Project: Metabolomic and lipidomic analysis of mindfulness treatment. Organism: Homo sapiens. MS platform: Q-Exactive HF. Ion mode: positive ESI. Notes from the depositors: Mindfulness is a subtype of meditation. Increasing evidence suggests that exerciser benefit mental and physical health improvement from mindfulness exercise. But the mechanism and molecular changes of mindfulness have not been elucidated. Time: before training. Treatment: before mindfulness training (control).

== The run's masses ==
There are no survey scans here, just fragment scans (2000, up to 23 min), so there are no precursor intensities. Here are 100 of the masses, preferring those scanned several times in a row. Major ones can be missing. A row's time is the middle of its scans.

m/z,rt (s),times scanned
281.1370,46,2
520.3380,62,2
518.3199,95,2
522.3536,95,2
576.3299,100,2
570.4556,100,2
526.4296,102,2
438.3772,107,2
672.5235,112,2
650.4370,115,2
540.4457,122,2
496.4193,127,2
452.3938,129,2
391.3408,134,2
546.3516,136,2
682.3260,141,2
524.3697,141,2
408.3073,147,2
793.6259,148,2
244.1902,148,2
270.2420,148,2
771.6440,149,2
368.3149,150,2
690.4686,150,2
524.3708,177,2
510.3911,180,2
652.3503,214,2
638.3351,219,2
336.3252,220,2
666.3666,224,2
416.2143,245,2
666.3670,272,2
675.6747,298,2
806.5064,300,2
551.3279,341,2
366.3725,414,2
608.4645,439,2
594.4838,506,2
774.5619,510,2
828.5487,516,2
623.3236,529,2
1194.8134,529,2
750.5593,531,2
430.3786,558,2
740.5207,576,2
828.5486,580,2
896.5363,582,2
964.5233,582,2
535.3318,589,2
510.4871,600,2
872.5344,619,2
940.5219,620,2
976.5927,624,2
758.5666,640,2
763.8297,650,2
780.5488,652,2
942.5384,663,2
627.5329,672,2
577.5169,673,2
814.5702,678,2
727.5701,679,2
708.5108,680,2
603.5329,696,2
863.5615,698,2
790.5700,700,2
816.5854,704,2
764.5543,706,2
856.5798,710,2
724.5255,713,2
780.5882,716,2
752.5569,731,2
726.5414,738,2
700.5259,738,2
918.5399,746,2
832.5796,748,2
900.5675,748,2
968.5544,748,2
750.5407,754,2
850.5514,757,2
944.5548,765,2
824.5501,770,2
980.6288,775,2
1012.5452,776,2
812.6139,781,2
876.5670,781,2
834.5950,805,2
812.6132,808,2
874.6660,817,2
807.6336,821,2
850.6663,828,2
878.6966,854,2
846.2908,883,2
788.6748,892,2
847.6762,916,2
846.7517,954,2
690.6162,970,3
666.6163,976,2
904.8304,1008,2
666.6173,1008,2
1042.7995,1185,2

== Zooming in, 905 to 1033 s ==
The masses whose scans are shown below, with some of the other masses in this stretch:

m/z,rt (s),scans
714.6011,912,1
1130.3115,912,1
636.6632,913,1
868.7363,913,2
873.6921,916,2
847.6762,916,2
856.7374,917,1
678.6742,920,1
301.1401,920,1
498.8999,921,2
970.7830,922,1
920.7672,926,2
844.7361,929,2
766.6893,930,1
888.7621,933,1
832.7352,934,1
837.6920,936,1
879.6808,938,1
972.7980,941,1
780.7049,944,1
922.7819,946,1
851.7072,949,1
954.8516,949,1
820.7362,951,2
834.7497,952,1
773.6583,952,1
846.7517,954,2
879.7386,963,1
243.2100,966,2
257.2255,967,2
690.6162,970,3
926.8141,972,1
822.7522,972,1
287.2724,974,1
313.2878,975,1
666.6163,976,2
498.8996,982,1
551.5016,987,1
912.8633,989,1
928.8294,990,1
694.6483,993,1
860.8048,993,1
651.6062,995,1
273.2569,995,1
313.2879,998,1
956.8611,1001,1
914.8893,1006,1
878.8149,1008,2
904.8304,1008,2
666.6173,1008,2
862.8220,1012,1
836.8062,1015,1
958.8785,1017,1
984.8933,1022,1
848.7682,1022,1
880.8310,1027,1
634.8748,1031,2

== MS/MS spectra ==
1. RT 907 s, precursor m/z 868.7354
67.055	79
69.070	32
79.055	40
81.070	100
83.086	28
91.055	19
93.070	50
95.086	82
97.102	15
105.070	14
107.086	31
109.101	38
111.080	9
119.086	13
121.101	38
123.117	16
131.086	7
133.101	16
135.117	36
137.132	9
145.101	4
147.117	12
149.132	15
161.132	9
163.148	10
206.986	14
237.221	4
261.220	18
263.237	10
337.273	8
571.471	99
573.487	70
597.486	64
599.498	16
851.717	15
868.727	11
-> [M+NH4]+ of TG 52:6, C55H94O6 (rule-based lipid annotation).
Peak assignments:
- 67.055: C5H7+
- 69.070: C5H9+
- 79.055: C6H7+
- 81.070: C6H9+
- 83.086: C6H11+
- 91.055: C7H7+
- 93.070: C7H9+
- 95.086: C7H11+
- 97.102: C7H13+
- 105.070: C8H9+
- 107.086: C8H11+
- 109.101: C8H13+
- 111.080: C7H11O+
- 119.086: C9H11+
- 121.101: C9H13+
- 123.117: C9H15+
- 131.086: C10H11+
- 133.101: C10H13+
- 135.117: C10H15+
- 137.132: C10H17+
- 145.101: C11H13+
- 147.117: C11H15+
- 149.132: C11H17+
- 161.132: C12H17+
- 163.148: C12H19+
- 237.221: C16H29O+
- 263.237: C18H31O+
- 337.273: C21H37O3+
- 571.471: C37H63O4+
- 573.487: C37H65O4+
- 597.486: C39H65O4+
- 851.717: C55H95O6+ loss of NH3

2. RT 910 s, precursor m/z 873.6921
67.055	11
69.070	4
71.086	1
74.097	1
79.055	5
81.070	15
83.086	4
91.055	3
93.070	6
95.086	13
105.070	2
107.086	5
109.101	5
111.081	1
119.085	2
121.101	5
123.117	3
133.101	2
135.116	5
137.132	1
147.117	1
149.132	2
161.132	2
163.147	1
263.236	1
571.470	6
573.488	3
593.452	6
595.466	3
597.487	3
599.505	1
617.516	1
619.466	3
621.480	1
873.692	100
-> Elutes with scan 1, and together they fit one molecule, C55H94O6, as [M+NH4]+ there and [M+Na]+ here. The ion is then C55H94NaO6+.
Peak assignments:
- 67.055: C5H7+
- 69.070: C5H9+
- 71.086: C5H11+
- 79.055: C6H7+
- 81.070: C6H9+
- 83.086: C6H11+
- 91.055: C7H7+
- 93.070: C7H9+
- 95.086: C7H11+
- 105.070: C8H9+
- 107.086: C8H11+
- 109.101: C8H13+
- 119.085: C9H11+
- 121.101: C9H13+
- 123.117: C9H15+
- 133.101: C10H13+
- 135.116: C10H15+
- 147.117: C11H15+
- 149.132: C11H17+
- 161.132: C12H17+
- 263.236: C18H31O+
- 599.505: C39H67O4+
- 873.692: C55H94NaO6+ precursor

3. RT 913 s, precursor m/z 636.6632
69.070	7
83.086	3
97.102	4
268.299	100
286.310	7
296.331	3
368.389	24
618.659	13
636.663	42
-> Ion formula C42H86NO2+; adduct and structure open. (p = 0.99).
Peak assignments:
- 69.070: C5H9+
- 268.299: C18H38N+
- 286.310: C18H40NO+
- 368.389: C24H50NO+
- 636.663: C42H86NO2+ precursor

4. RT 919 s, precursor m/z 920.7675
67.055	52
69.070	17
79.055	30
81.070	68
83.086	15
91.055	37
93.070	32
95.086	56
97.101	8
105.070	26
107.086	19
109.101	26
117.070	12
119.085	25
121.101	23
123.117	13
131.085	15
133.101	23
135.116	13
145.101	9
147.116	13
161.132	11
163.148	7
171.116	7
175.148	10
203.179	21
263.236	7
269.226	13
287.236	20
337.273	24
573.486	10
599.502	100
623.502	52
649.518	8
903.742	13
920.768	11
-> triacylglycerol; TG 56:8; C59H98O6; [M+NH4]+.
Peak assignments:
- 67.055: C5H7+
- 69.070: C5H9+
- 79.055: C6H7+
- 81.070: C6H9+
- 83.086: C6H11+
- 91.055: C7H7+
- 93.070: C7H9+
- 95.086: C7H11+
- 97.101: C7H13+
- 105.070: C8H9+
- 107.086: C8H11+
- 109.101: C8H13+
- 117.070: C9H9+
- 119.085: C9H11+
- 121.101: C9H13+
- 123.117: C9H15+
- 131.085: C10H11+
- 133.101: C10H13+
- 135.116: C10H15+
- 145.101: C11H13+
- 147.116: C11H15+
- 161.132: C12H17+
- 163.148: C12H19+
- 171.116: C13H15+
- 175.148: C13H19+
- 203.179: C15H23+
- 269.226: C20H29+
- 287.236: C20H31O+
- 337.273: C21H37O3+
- 599.502: C39H67O4+
- 623.502: C41H67O4+
- 649.518: C43H69O4+
- 903.742: C59H99O6+ loss of NH3
- 920.768: C59H102NO6+ precursor

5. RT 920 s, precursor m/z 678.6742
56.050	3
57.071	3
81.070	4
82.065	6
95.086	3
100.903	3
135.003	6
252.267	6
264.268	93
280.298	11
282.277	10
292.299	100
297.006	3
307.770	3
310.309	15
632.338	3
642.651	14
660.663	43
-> Likely formula C44H87NO3 ([M+H]+, ion C44H88NO3+). (p = 0.96).
Peak assignments:
- 81.070: C6H9+
- 82.065: C5H8N+
- 264.268: C18H34N+
- 292.299: C20H38N+
- 660.663: C44H86NO2+ loss of H2O

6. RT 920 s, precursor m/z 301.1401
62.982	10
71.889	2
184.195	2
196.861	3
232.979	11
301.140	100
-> Best ion formula, uncertain: C16H22NaO4+.

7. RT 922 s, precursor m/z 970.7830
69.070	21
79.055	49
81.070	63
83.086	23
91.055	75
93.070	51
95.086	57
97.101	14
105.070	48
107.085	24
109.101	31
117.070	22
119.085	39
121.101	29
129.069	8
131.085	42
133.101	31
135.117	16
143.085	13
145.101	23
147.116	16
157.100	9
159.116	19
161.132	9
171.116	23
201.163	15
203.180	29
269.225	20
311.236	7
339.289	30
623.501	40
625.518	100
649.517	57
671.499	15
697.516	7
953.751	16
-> Lipid: TG 60:11 (C63H100O6, [M+NH4]+).
Peak assignments:
- 69.070: C5H9+
- 79.055: C6H7+
- 81.070: C6H9+
- 83.086: C6H11+
- 91.055: C7H7+
- 93.070: C7H9+
- 95.086: C7H11+
- 97.101: C7H13+
- 105.070: C8H9+
- 107.085: C8H11+
- 109.101: C8H13+
- 117.070: C9H9+
- 119.085: C9H11+
- 121.101: C9H13+
- 129.069: C10H9+
- 131.085: C10H11+
- 133.101: C10H13+
- 135.117: C10H15+
- 143.085: C11H11+
- 145.101: C11H13+
- 147.116: C11H15+
- 159.116: C12H15+
- 161.132: C12H17+
- 171.116: C13H15+
- 201.163: C15H21+
- 203.180: C15H23+
- 269.225: C20H29+
- 339.289: C21H39O3+
- 623.501: C41H67O4+
- 625.518: C41H69O4+
- 649.517: C43H69O4+

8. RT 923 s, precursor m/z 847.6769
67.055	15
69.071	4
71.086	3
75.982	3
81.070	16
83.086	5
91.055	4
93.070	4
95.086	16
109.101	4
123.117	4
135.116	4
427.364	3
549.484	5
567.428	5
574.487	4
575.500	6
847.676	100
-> Best ion formula, uncertain: C53H92NaO6+.
Peak assignments:
- 67.055: C5H7+
- 69.071: C5H9+
- 71.086: C5H11+
- 81.070: C6H9+
- 83.086: C6H11+
- 91.055: C7H7+
- 93.070: C7H9+
- 95.086: C7H11+
- 109.101: C8H13+
- 123.117: C9H15+
- 549.484: C33H66NaO4+
- 575.500: C35H68NaO4+
- 847.676: C53H92NaO6+ precursor

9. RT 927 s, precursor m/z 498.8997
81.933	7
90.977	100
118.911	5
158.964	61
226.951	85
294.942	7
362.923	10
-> Likely salt cluster ion. (p = 0.96)

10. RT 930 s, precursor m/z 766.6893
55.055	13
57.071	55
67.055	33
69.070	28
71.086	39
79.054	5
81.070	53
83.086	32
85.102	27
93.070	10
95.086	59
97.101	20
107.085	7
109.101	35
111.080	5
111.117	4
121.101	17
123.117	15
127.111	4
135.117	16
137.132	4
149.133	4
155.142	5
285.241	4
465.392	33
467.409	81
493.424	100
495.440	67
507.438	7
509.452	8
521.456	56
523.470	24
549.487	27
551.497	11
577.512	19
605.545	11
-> Level 3: TG 44:1 | C47H88O6 | [M+NH4]+.
Peak assignments:
- 55.055: C4H7+
- 57.071: C4H9+
- 67.055: C5H7+
- 69.070: C5H9+
- 71.086: C5H11+
- 79.054: C6H7+
- 81.070: C6H9+
- 83.086: C6H11+
- 85.102: C6H13+
- 93.070: C7H9+
- 95.086: C7H11+
- 97.101: C7H13+
- 107.085: C8H11+
- 109.101: C8H13+
- 111.080: C7H11O+
- 111.117: C8H15+
- 121.101: C9H13+
- 123.117: C9H15+
- 127.111: C8H15O+
- 135.117: C10H15+
- 137.132: C10H17+
- 467.409: C29H55O4+
- 493.424: C31H57O4+
- 495.440: C31H59O4+
- 521.456: C33H61O4+
- 549.487: C35H65O4+

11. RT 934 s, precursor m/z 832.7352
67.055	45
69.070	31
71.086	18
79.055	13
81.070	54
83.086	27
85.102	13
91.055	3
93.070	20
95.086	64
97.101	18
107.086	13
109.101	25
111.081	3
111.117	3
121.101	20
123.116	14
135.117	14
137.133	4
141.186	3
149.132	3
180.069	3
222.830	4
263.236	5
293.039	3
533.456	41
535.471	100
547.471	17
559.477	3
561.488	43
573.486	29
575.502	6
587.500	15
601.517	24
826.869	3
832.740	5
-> [M+NH4]+ of TG 49:3, C52H94O6 (rule-based lipid annotation).
Peak assignments:
- 67.055: C5H7+
- 69.070: C5H9+
- 71.086: C5H11+
- 79.055: C6H7+
- 81.070: C6H9+
- 83.086: C6H11+
- 85.102: C6H13+
- 93.070: C7H9+
- 95.086: C7H11+
- 97.101: C7H13+
- 107.086: C8H11+
- 109.101: C8H13+
- 121.101: C9H13+
- 123.116: C9H15+
- 135.117: C10H15+
- 533.456: C34H61O4+
- 535.471: C34H63O4+
- 547.471: C35H63O4+
- 561.488: C36H65O4+
- 573.486: C37H65O4+
- 575.502: C37H67O4+
- 832.740: C52H98NO6+ precursor

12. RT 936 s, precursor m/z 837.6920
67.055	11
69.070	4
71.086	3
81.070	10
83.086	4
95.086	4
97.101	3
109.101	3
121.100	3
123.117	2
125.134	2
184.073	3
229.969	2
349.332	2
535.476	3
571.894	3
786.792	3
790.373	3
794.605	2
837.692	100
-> Elutes with scan 11, and the two masses fit one molecule, C52H94O6, as [M+NH4]+ there and [M+Na]+ here. So this ion is probably C52H94NaO6+.
Peak assignments:
- 67.055: C5H7+
- 69.070: C5H9+
- 71.086: C5H11+
- 81.070: C6H9+
- 83.086: C6H11+
- 95.086: C7H11+
- 97.101: C7H13+
- 109.101: C8H13+
- 123.117: C9H15+
- 837.692: C52H94NaO6+ precursor

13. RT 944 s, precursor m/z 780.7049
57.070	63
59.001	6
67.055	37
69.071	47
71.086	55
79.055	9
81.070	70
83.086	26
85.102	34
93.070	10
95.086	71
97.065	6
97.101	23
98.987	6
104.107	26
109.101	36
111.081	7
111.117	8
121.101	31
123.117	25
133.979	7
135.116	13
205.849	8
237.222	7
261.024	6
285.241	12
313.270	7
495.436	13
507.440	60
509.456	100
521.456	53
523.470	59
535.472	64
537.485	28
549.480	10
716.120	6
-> Ion formula C48H94NO6+; adduct and structure open. (p = 1.00).
Peak assignments:
- 57.070: C4H9+
- 67.055: C5H7+
- 69.071: C5H9+
- 71.086: C5H11+
- 79.055: C6H7+
- 81.070: C6H9+
- 83.086: C6H11+
- 85.102: C6H13+
- 93.070: C7H9+
- 95.086: C7H11+
- 97.065: C6H9O+
- 97.101: C7H13+
- 109.101: C8H13+
- 111.081: C7H11O+
- 111.117: C8H15+
- 121.101: C9H13+
- 123.117: C9H15+
- 135.116: C10H15+
- 237.222: C16H29O+
- 507.440: C32H59O4+
- 509.456: C32H61O4+
- 521.456: C33H61O4+
- 535.472: C34H63O4+

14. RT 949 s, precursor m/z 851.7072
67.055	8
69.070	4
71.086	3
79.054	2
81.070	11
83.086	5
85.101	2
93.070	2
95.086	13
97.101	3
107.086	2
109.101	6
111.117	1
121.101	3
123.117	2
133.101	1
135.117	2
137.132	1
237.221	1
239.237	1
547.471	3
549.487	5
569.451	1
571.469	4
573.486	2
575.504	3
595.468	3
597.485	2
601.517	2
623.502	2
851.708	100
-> Likely formula C53H96O6 ([M+Na]+, ion C53H96NaO6+). (p = 0.94). Likely class: Glycerolipids.
Peak assignments:
- 67.055: C5H7+
- 69.070: C5H9+
- 71.086: C5H11+
- 79.054: C6H7+
- 81.070: C6H9+
- 83.086: C6H11+
- 85.101: C6H13+
- 93.070: C7H9+
- 95.086: C7H11+
- 97.101: C7H13+
- 107.086: C8H11+
- 109.101: C8H13+
- 111.117: C8H15+
- 121.101: C9H13+
- 123.117: C9H15+
- 133.101: C10H13+
- 135.117: C10H15+
- 137.132: C10H17+
- 237.221: C16H29O+
- 239.237: C16H31O+
- 571.469: C35H64NaO4+
- 595.468: C37H64NaO4+
- 597.485: C37H66NaO4+
- 623.502: C39H68NaO4+
- 851.708: C53H96NaO6+ precursor

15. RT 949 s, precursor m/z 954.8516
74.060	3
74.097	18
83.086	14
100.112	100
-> Ion formula C61H112NO6+; adduct and structure open. (p = 0.97).
Peak assignments:
- 83.086: C6H11+

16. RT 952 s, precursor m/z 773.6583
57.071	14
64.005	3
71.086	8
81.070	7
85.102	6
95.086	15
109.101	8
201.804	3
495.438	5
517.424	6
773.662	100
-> Best ion formula, uncertain: C47H90NaO6+.
Peak assignments:
- 57.071: C4H9+
- 71.086: C5H11+
- 81.070: C6H9+
- 85.102: C6H13+
- 95.086: C7H11+
- 109.101: C8H13+
- 495.438: C29H60NaO4+
- 517.424: C31H58NaO4+
- 773.662: C47H90NaO6+ precursor

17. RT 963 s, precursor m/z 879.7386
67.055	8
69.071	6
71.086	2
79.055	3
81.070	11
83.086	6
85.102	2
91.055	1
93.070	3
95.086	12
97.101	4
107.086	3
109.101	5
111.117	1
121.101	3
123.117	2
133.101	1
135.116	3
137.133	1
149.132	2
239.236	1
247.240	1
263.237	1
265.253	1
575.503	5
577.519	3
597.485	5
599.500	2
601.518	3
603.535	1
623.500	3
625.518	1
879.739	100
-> Likely formula C55H100O6 ([M+Na]+, ion C55H100NaO6+). (p = 0.91).
Peak assignments:
- 67.055: C5H7+
- 69.071: C5H9+
- 71.086: C5H11+
- 79.055: C6H7+
- 81.070: C6H9+
- 83.086: C6H11+
- 85.102: C6H13+
- 91.055: C7H7+
- 93.070: C7H9+
- 95.086: C7H11+
- 97.101: C7H13+
- 107.086: C8H11+
- 109.101: C8H13+
- 111.117: C8H15+
- 121.101: C9H13+
- 123.117: C9H15+
- 133.101: C10H13+
- 135.116: C10H15+
- 137.133: C10H17+
- 149.132: C11H17+
- 239.236: C16H31O+
- 263.237: C18H31O+
- 265.253: C18H33O+
- 597.485: C37H66NaO4+
- 599.500: C37H68NaO4+
- 623.500: C39H68NaO4+
- 879.739: C55H100NaO6+ precursor

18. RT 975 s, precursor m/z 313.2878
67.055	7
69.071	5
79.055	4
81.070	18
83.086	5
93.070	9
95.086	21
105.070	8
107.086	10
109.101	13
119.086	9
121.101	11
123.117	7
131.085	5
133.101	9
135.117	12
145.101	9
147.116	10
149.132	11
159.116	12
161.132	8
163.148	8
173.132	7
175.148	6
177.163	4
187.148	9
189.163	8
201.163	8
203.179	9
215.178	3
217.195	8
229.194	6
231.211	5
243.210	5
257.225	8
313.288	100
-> Best ion formula, uncertain: C23H37+. A better scan would help confirm this. (p = 0.87).
Peak assignments:
- 67.055: C5H7+
- 69.071: C5H9+
- 79.055: C6H7+
- 81.070: C6H9+
- 83.086: C6H11+
- 93.070: C7H9+
- 95.086: C7H11+
- 105.070: C8H9+
- 107.086: C8H11+
- 109.101: C8H13+
- 119.086: C9H11+
- 121.101: C9H13+
- 123.117: C9H15+
- 131.085: C10H11+
- 133.101: C10H13+
- 135.117: C10H15+
- 145.101: C11H13+
- 147.116: C11H15+
- 149.132: C11H17+
- 159.116: C12H15+
- 161.132: C12H17+
- 163.148: C12H19+
- 173.132: C13H17+
- 175.148: C13H19+
- 177.163: C13H21+
- 187.148: C14H19+
- 201.163: C15H21+
- 203.179: C15H23+
- 217.195: C16H25+ loss of C7H12
- 231.211: C17H27+ loss of C6H10
- 243.210: C18H27+ loss of C5H10
- 257.225: C19H29+ loss of C4H8
- 313.288: C23H37+ precursor

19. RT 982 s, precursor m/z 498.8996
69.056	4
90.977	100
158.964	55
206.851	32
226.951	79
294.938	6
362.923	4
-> Likely salt cluster ion. (p = 0.96)

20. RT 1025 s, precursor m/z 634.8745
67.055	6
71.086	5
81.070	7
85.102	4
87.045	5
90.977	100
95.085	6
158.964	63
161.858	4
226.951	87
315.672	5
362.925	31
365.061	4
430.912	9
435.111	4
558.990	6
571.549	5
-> Likely salt cluster ion. (p = 0.80)

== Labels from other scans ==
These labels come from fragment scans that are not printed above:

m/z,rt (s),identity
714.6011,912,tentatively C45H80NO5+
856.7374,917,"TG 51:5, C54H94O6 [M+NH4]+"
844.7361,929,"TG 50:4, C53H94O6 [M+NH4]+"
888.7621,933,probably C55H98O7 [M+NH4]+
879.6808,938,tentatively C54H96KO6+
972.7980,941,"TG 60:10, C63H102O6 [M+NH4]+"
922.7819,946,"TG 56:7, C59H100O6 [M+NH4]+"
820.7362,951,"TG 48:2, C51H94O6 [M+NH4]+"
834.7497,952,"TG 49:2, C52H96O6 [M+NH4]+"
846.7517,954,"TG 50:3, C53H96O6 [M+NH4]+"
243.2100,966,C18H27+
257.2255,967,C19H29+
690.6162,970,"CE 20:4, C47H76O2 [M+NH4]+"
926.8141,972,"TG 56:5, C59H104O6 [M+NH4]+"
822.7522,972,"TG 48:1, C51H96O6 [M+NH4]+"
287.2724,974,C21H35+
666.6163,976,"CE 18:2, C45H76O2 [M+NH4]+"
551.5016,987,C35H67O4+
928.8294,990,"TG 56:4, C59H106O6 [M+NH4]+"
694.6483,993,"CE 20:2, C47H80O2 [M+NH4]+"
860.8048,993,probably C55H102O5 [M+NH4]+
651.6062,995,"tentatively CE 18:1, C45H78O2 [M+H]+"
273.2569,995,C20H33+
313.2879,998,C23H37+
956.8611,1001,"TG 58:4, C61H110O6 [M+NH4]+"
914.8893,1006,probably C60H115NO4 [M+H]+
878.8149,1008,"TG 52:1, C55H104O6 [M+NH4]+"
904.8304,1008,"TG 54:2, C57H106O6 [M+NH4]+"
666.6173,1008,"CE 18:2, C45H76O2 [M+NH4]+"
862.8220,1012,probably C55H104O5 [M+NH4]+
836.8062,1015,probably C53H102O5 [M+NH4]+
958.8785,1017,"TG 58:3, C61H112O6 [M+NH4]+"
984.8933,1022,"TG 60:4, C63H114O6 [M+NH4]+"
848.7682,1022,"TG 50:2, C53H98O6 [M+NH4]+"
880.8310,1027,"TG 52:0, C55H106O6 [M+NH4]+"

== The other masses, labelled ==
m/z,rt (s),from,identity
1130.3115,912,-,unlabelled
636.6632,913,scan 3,C42H86NO2+
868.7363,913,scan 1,"TG 52:6, C55H94O6 [M+NH4]+"
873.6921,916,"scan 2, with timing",probably [M+Na]+ of the molecule that gives 868.7363 (TG 52:6)
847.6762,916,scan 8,tentatively C53H92NaO6+
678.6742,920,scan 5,probably C44H87NO3 [M+H]+
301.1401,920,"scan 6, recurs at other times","tentatively C16H22NaO4+ (perhaps background, or a peak's tail)"
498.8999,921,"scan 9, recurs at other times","probably a salt cluster ion (perhaps background, or a peak's tail)"
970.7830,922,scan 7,"TG 60:11, C63H100O6 [M+NH4]+"
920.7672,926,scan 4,"TG 56:8, C59H98O6 [M+NH4]+"
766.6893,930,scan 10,"TG 44:1, C47H88O6 [M+NH4]+"
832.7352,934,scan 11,"TG 49:3, C52H94O6 [M+NH4]+"
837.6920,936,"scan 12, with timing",probably [M+Na]+ of the molecule that gives 832.7352 (TG 49:3)
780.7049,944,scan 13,C48H94NO6+
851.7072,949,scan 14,probably C53H96O6 [M+Na]+
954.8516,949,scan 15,C61H112NO6+
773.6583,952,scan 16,tentatively C47H90NaO6+
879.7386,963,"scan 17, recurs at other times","probably C55H100O6 [M+Na]+ (perhaps background, or a peak's tail)"
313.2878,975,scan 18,tentatively C23H37+
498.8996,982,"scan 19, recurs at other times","probably a salt cluster ion (perhaps background, or a peak's tail)"
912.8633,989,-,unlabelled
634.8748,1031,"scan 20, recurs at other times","probably a salt cluster ion (perhaps background, or a peak's tail)"

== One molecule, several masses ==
- At 913 s, 2 masses probably come from one molecule, TG 52:6 (C55H94O6): 868.7363 [M+NH4]+ and 873.6921 [M+Na]+.
- At 934 s, 2 masses probably come from one molecule, TG 49:3 (C52H94O6): 832.7352 [M+NH4]+ and 837.6920 [M+Na]+.